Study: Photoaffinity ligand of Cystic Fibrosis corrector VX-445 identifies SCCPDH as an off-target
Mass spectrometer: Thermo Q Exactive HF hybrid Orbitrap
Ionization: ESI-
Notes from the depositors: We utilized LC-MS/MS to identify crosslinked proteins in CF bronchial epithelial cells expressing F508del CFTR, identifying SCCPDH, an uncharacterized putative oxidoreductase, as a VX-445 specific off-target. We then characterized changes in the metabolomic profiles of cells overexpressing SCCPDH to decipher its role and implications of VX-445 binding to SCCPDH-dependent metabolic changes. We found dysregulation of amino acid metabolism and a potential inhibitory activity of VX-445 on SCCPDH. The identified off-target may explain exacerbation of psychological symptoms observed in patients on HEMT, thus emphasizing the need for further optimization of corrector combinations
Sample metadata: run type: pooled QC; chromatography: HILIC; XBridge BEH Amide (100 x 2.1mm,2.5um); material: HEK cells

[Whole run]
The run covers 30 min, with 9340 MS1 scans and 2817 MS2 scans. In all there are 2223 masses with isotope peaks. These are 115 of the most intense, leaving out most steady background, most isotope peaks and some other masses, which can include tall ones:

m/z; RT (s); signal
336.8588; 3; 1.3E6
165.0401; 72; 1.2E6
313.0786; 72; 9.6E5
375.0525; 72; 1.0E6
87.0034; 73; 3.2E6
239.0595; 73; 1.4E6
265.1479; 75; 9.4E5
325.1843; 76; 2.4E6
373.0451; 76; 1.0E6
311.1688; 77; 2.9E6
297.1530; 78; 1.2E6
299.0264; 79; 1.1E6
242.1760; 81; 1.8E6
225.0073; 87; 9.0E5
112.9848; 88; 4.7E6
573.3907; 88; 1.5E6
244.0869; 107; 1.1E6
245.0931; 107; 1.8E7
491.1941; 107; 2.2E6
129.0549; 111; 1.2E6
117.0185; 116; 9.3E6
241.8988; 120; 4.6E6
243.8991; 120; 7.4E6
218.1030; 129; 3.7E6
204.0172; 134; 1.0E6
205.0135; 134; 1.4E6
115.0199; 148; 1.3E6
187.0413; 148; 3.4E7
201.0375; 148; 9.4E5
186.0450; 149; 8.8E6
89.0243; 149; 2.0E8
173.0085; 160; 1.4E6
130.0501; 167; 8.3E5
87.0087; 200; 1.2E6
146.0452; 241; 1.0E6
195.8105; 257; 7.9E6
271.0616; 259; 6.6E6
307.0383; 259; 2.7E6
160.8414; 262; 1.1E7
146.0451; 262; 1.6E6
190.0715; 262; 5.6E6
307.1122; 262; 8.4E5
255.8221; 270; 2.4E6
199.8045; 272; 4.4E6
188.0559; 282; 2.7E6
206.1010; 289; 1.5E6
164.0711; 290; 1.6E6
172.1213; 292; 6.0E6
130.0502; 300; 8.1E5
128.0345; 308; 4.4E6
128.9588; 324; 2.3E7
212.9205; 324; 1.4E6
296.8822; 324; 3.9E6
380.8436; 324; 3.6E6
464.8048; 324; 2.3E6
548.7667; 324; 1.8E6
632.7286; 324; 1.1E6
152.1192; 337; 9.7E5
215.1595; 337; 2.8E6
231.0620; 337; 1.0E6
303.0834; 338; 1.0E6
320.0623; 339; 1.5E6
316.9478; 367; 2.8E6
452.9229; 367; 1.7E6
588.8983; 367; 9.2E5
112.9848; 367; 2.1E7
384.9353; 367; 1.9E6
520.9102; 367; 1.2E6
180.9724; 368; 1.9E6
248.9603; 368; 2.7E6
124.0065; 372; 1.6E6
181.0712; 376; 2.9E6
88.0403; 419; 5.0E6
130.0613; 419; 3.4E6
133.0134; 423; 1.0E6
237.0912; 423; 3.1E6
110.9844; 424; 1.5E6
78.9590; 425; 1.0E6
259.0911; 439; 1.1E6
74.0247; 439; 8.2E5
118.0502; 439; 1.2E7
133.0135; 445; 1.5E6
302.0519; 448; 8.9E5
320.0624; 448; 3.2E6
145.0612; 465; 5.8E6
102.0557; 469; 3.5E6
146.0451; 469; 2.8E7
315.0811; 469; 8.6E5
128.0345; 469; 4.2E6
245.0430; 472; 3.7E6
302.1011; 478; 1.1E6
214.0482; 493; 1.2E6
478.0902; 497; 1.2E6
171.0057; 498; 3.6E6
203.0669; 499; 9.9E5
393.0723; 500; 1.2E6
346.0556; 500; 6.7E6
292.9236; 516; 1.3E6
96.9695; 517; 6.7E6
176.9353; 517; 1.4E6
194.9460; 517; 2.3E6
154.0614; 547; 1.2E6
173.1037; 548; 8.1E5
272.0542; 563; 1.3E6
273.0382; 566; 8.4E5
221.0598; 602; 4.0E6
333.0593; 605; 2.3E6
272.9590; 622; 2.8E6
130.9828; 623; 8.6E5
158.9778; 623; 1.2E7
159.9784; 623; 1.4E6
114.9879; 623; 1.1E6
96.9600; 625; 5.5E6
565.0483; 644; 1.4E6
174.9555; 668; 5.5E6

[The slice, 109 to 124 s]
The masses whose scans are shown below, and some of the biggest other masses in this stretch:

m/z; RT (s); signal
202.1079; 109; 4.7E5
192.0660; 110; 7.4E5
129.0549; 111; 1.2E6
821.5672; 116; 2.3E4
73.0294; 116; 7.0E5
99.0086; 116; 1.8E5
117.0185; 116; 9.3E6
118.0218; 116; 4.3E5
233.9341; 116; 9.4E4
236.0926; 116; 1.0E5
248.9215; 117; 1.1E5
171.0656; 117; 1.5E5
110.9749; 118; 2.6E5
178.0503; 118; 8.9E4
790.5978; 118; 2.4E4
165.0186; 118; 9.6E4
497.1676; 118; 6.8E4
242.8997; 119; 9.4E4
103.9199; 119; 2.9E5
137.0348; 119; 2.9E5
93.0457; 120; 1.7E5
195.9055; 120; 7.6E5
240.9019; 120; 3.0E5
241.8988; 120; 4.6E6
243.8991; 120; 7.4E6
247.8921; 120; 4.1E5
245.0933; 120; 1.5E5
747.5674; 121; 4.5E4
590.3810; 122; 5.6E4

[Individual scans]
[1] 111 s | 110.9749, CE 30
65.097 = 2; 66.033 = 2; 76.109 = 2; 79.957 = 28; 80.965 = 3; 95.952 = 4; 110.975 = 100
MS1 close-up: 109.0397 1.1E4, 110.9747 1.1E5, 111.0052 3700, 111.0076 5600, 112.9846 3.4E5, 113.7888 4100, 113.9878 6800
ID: Likely Methyl bisulfate, COS(=O)(=O)O (CH4O4S, [M-H]-).
Ranked candidates for CH4O4S [M-H]-: 0.80 Methyl bisulfate, COS(=O)(=O)O; 0.20 something else
Assigned peaks: 110.975 precursor; 80.965 HO3S- (CH2O lost)

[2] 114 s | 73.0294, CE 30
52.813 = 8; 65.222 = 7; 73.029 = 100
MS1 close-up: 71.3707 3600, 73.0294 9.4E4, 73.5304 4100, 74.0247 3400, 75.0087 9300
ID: Composition C3H5O2-; not identified further. Possibly formed in the source.

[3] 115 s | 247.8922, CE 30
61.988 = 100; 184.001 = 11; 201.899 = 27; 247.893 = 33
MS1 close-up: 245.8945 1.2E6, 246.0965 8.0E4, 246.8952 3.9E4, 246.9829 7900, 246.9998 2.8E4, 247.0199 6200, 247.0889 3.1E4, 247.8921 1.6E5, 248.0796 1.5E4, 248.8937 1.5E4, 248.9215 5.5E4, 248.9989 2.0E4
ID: Likely inorganic or metal-containing ion.

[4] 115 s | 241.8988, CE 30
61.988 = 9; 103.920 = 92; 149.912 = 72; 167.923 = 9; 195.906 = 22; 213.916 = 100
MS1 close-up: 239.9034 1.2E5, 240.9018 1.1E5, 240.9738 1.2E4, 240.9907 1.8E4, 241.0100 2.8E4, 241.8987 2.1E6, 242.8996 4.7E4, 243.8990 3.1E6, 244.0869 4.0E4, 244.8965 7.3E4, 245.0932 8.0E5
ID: Likely inorganic or metal-containing ion.

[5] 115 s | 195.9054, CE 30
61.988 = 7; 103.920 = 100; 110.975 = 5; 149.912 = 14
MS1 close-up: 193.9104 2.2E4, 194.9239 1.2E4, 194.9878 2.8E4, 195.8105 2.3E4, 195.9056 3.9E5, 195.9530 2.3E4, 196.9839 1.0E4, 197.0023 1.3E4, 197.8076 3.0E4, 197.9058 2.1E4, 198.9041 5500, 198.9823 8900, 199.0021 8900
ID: Likely inorganic or metal-containing ion.

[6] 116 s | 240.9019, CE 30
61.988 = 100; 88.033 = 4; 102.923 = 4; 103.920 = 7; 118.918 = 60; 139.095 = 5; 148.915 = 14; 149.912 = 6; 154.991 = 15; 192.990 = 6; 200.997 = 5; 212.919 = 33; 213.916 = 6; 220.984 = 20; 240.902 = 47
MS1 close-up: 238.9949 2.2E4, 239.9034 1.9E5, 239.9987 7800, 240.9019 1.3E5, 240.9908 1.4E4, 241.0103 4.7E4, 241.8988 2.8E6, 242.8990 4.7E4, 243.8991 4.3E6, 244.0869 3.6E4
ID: Likely inorganic or metal-containing ion.

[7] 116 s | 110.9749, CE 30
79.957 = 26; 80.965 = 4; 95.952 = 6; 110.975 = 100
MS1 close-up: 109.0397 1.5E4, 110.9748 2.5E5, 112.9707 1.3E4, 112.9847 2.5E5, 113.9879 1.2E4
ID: Likely inorganic or metal-containing ion.

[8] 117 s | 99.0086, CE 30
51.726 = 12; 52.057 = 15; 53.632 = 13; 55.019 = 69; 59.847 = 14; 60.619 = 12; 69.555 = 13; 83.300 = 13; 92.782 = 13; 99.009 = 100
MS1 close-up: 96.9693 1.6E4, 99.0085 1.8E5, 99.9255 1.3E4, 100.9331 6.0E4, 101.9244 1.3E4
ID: Composition C4H3O3-; not identified further. A better scan would help confirm this.

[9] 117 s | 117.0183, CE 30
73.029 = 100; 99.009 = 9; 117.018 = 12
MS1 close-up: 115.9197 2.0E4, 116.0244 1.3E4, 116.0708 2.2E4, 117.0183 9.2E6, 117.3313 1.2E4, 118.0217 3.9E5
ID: Likely Succinic acid, O=C(O)CCC(=O)O (C4H6O4, [M-H]-).
Ranked candidates for C4H6O4 [M-H]-: 0.88 Succinic acid, O=C(O)CCC(=O)O; 0.12 something else
Assigned peaks: 117.018 precursor; 99.009 C4H3O3- (H2O lost); 73.029 C3H5O2- (CO2 lost)

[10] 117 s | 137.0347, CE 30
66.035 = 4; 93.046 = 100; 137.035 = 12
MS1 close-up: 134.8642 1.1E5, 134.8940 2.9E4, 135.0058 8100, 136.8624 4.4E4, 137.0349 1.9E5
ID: Best ion formula, uncertain: C6H5N2O2-.
Ranked candidates for C6H6N2O2 [M-H]-: 0.31 2-aminonicotinic acid, Nc1ncccc1C(=O)O; 0.69 something else
Assigned peaks: 137.035 precursor; 93.046 C5H5N2- (CO2 lost); 66.035 C4H4N- (C2HNO2 lost)

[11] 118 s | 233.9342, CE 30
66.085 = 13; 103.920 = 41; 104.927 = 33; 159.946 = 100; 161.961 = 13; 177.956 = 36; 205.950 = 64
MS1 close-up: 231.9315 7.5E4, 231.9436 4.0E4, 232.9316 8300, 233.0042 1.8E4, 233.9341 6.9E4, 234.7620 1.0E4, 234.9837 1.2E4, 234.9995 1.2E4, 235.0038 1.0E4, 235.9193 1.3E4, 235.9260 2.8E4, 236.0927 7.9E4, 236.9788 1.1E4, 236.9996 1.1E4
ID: Likely inorganic or metal-containing ion.

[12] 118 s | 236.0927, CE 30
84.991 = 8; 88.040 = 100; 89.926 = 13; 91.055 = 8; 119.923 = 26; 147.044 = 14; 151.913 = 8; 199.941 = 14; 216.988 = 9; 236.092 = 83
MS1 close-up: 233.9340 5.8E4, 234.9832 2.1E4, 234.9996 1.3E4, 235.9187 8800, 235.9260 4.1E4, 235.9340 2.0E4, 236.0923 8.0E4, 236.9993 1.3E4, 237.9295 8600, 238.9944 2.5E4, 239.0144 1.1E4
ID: Tentatively N-lactoyl-phenylalanine, CC(O)C(=O)NC(Cc1ccccc1)C(=O)O or a related isomer (C12H15NO4, [M-H]-).
Ranked candidates for C12H15NO4 [M-H]-: 0.07 N-lactoyl-phenylalanine, CC(O)C(=O)NC(Cc1ccccc1)C(=O)O; 0.05 1-carboxyethylphenylalanine, CC(NC(Cc1ccccc1)C(=O)O)C(=O)O; 0.88 something else
Assigned peaks: 236.092 precursor; 147.044 C9H7O2- (C3H7NO2 lost); 91.055 C7H7- (C5H7NO4 lost); 88.040 C3H6NO2- (C9H8O2 lost)

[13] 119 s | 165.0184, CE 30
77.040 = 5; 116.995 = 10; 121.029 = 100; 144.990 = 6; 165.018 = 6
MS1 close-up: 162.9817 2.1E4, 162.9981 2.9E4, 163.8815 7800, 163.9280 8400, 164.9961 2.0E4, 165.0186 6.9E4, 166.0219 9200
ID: C8H5O4-; most likely C8H6O4 as [M-H]-. No structure assigned.
Ranked candidates for C8H6O4 [M-H]-: 0.27 Terephthalic acid, O=C(O)c1ccc(C(=O)O)cc1; 0.73 something else
Assigned peaks: 165.018 precursor; 121.029 C7H5O2- (CO2 lost); 77.040 C6H5- (C2O4 lost)

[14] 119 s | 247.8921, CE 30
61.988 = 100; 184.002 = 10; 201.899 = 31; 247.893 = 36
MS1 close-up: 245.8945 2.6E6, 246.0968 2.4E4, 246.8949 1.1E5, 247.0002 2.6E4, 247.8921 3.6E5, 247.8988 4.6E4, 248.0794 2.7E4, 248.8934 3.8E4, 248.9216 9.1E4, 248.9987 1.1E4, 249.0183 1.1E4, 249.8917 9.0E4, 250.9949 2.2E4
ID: Likely inorganic or metal-containing ion.

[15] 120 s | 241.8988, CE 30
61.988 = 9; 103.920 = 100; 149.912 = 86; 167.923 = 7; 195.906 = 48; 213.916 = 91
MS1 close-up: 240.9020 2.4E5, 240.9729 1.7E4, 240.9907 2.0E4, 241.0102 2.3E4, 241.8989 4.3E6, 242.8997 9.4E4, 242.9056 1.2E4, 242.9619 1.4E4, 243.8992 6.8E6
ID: Likely inorganic or metal-containing ion.

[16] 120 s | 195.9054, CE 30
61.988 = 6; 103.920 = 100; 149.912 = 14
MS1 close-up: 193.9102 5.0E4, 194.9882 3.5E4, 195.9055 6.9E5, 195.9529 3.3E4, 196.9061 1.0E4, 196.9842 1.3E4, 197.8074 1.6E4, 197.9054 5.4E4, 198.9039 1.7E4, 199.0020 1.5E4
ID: Likely inorganic or metal-containing ion.

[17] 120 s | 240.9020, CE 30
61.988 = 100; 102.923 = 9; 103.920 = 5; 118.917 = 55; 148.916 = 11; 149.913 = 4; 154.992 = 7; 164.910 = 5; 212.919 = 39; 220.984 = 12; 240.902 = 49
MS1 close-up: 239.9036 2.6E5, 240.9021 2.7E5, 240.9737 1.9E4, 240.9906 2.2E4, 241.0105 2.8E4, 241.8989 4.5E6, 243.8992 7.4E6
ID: Likely inorganic or metal-containing ion.

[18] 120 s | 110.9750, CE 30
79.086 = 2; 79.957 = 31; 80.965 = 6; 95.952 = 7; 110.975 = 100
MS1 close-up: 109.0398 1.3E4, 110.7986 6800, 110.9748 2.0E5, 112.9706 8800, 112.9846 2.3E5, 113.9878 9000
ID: Likely inorganic or metal-containing ion.

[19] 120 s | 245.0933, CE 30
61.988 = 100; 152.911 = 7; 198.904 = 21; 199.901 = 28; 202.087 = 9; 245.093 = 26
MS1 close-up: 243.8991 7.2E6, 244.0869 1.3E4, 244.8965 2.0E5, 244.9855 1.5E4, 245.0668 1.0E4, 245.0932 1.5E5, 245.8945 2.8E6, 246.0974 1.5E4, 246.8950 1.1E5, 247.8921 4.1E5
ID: Best ion formula, uncertain: C13H13N2O3-. The spectrum may be mixed.
Assigned peaks: 245.093 precursor; 202.087 C12H12NO2- (HNCO lost)

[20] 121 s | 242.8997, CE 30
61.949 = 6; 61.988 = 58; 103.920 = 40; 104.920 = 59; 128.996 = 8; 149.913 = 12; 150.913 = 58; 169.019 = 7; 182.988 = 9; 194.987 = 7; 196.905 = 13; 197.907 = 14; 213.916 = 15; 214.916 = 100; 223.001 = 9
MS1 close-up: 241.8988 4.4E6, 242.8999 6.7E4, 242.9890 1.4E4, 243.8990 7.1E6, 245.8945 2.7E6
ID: Likely inorganic or metal-containing ion.

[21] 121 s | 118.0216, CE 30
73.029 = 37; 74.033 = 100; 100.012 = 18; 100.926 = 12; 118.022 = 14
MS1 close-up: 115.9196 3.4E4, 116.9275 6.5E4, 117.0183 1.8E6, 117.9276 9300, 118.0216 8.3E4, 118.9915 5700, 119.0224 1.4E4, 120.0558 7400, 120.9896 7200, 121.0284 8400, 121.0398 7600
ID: Best ion formula, uncertain: C4H5O4-. The selected precursor is its M+1 isotope peak.

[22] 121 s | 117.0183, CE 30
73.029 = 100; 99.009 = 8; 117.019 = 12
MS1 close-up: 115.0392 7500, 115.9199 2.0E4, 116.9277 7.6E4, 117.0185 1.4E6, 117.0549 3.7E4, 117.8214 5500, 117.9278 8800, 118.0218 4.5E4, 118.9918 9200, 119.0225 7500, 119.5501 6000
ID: Likely Succinic acid, O=C(O)CCC(=O)O (C4H6O4, [M-H]-).
Ranked candidates for C4H6O4 [M-H]-: 0.78 Succinic acid, O=C(O)CCC(=O)O; 0.22 something else
Assigned peaks: 117.019 precursor; 99.009 C4H3O3- (H2O lost); 73.029 C3H5O2- (CO2 lost)

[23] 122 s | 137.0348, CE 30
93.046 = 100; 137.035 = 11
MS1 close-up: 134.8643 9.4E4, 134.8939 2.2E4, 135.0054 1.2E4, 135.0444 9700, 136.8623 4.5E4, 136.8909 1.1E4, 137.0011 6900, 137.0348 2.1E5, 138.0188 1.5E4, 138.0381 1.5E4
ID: C6H5N2O2-; most likely C6H6N2O2 as [M-H]-. No structure assigned. A better scan would help confirm this.
Ranked candidates for C6H6N2O2 [M-H]-: 0.24 2-aminonicotinic acid, Nc1ncccc1C(=O)O; 0.04 6-aminonicotinic acid, Nc1ccc(C(=O)O)cn1; 0.04 4-aminonicotinic acid, Nc1ccncc1C(=O)O; 0.68 something else
Assigned peaks: 137.035 precursor; 93.046 C5H5N2- (CO2 lost)

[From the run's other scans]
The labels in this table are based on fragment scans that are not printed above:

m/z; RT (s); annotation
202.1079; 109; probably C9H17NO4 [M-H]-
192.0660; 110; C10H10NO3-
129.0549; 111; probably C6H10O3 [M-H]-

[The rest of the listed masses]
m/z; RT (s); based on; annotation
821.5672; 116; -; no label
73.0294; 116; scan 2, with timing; C3H5O2-, probably an in-source fragment of the molecule that gives 117.0185 (likely Succinic acid)
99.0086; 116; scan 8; probably C4H3O3-
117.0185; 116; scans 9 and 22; likely Succinic acid, C4H6O4 [M-H]-
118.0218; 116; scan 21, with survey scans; probably an isotope peak of 117.0185
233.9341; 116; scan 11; probably an inorganic or metal-containing ion
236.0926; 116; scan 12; tentatively N-lactoyl-phenylalanine or an isomer, C12H15NO4 [M-H]-
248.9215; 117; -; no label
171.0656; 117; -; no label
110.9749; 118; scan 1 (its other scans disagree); likely Methyl bisulfate, CH4O4S [M-H]-
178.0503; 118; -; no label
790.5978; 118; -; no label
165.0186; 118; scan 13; probably C8H6O4 [M-H]-
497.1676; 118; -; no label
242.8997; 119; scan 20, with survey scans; probably an isotope peak of 240.9019
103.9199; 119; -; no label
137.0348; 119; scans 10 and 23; probably C6H6N2O2 [M-H]-
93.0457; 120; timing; probably an in-source fragment of the molecule that gives 137.0348 (C6H6N2O2)
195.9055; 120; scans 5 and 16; probably an inorganic or metal-containing ion
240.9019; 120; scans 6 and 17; probably an inorganic or metal-containing ion
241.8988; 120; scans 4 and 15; probably an inorganic or metal-containing ion
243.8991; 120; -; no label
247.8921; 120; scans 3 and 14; probably an inorganic or metal-containing ion
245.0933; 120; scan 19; tentatively C13H13N2O3- (the spectrum may be mixed)
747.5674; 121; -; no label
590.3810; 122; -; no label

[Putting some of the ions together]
- At 116 s, 2 masses probably come from one molecule, likely Succinic acid (C4H6O4): 117.0185 [M-H]- and 73.0294 fragment.
- At 119 s, 2 masses probably come from one molecule, C6H6N2O2: 137.0348 [M-H]- and 93.0457 fragment.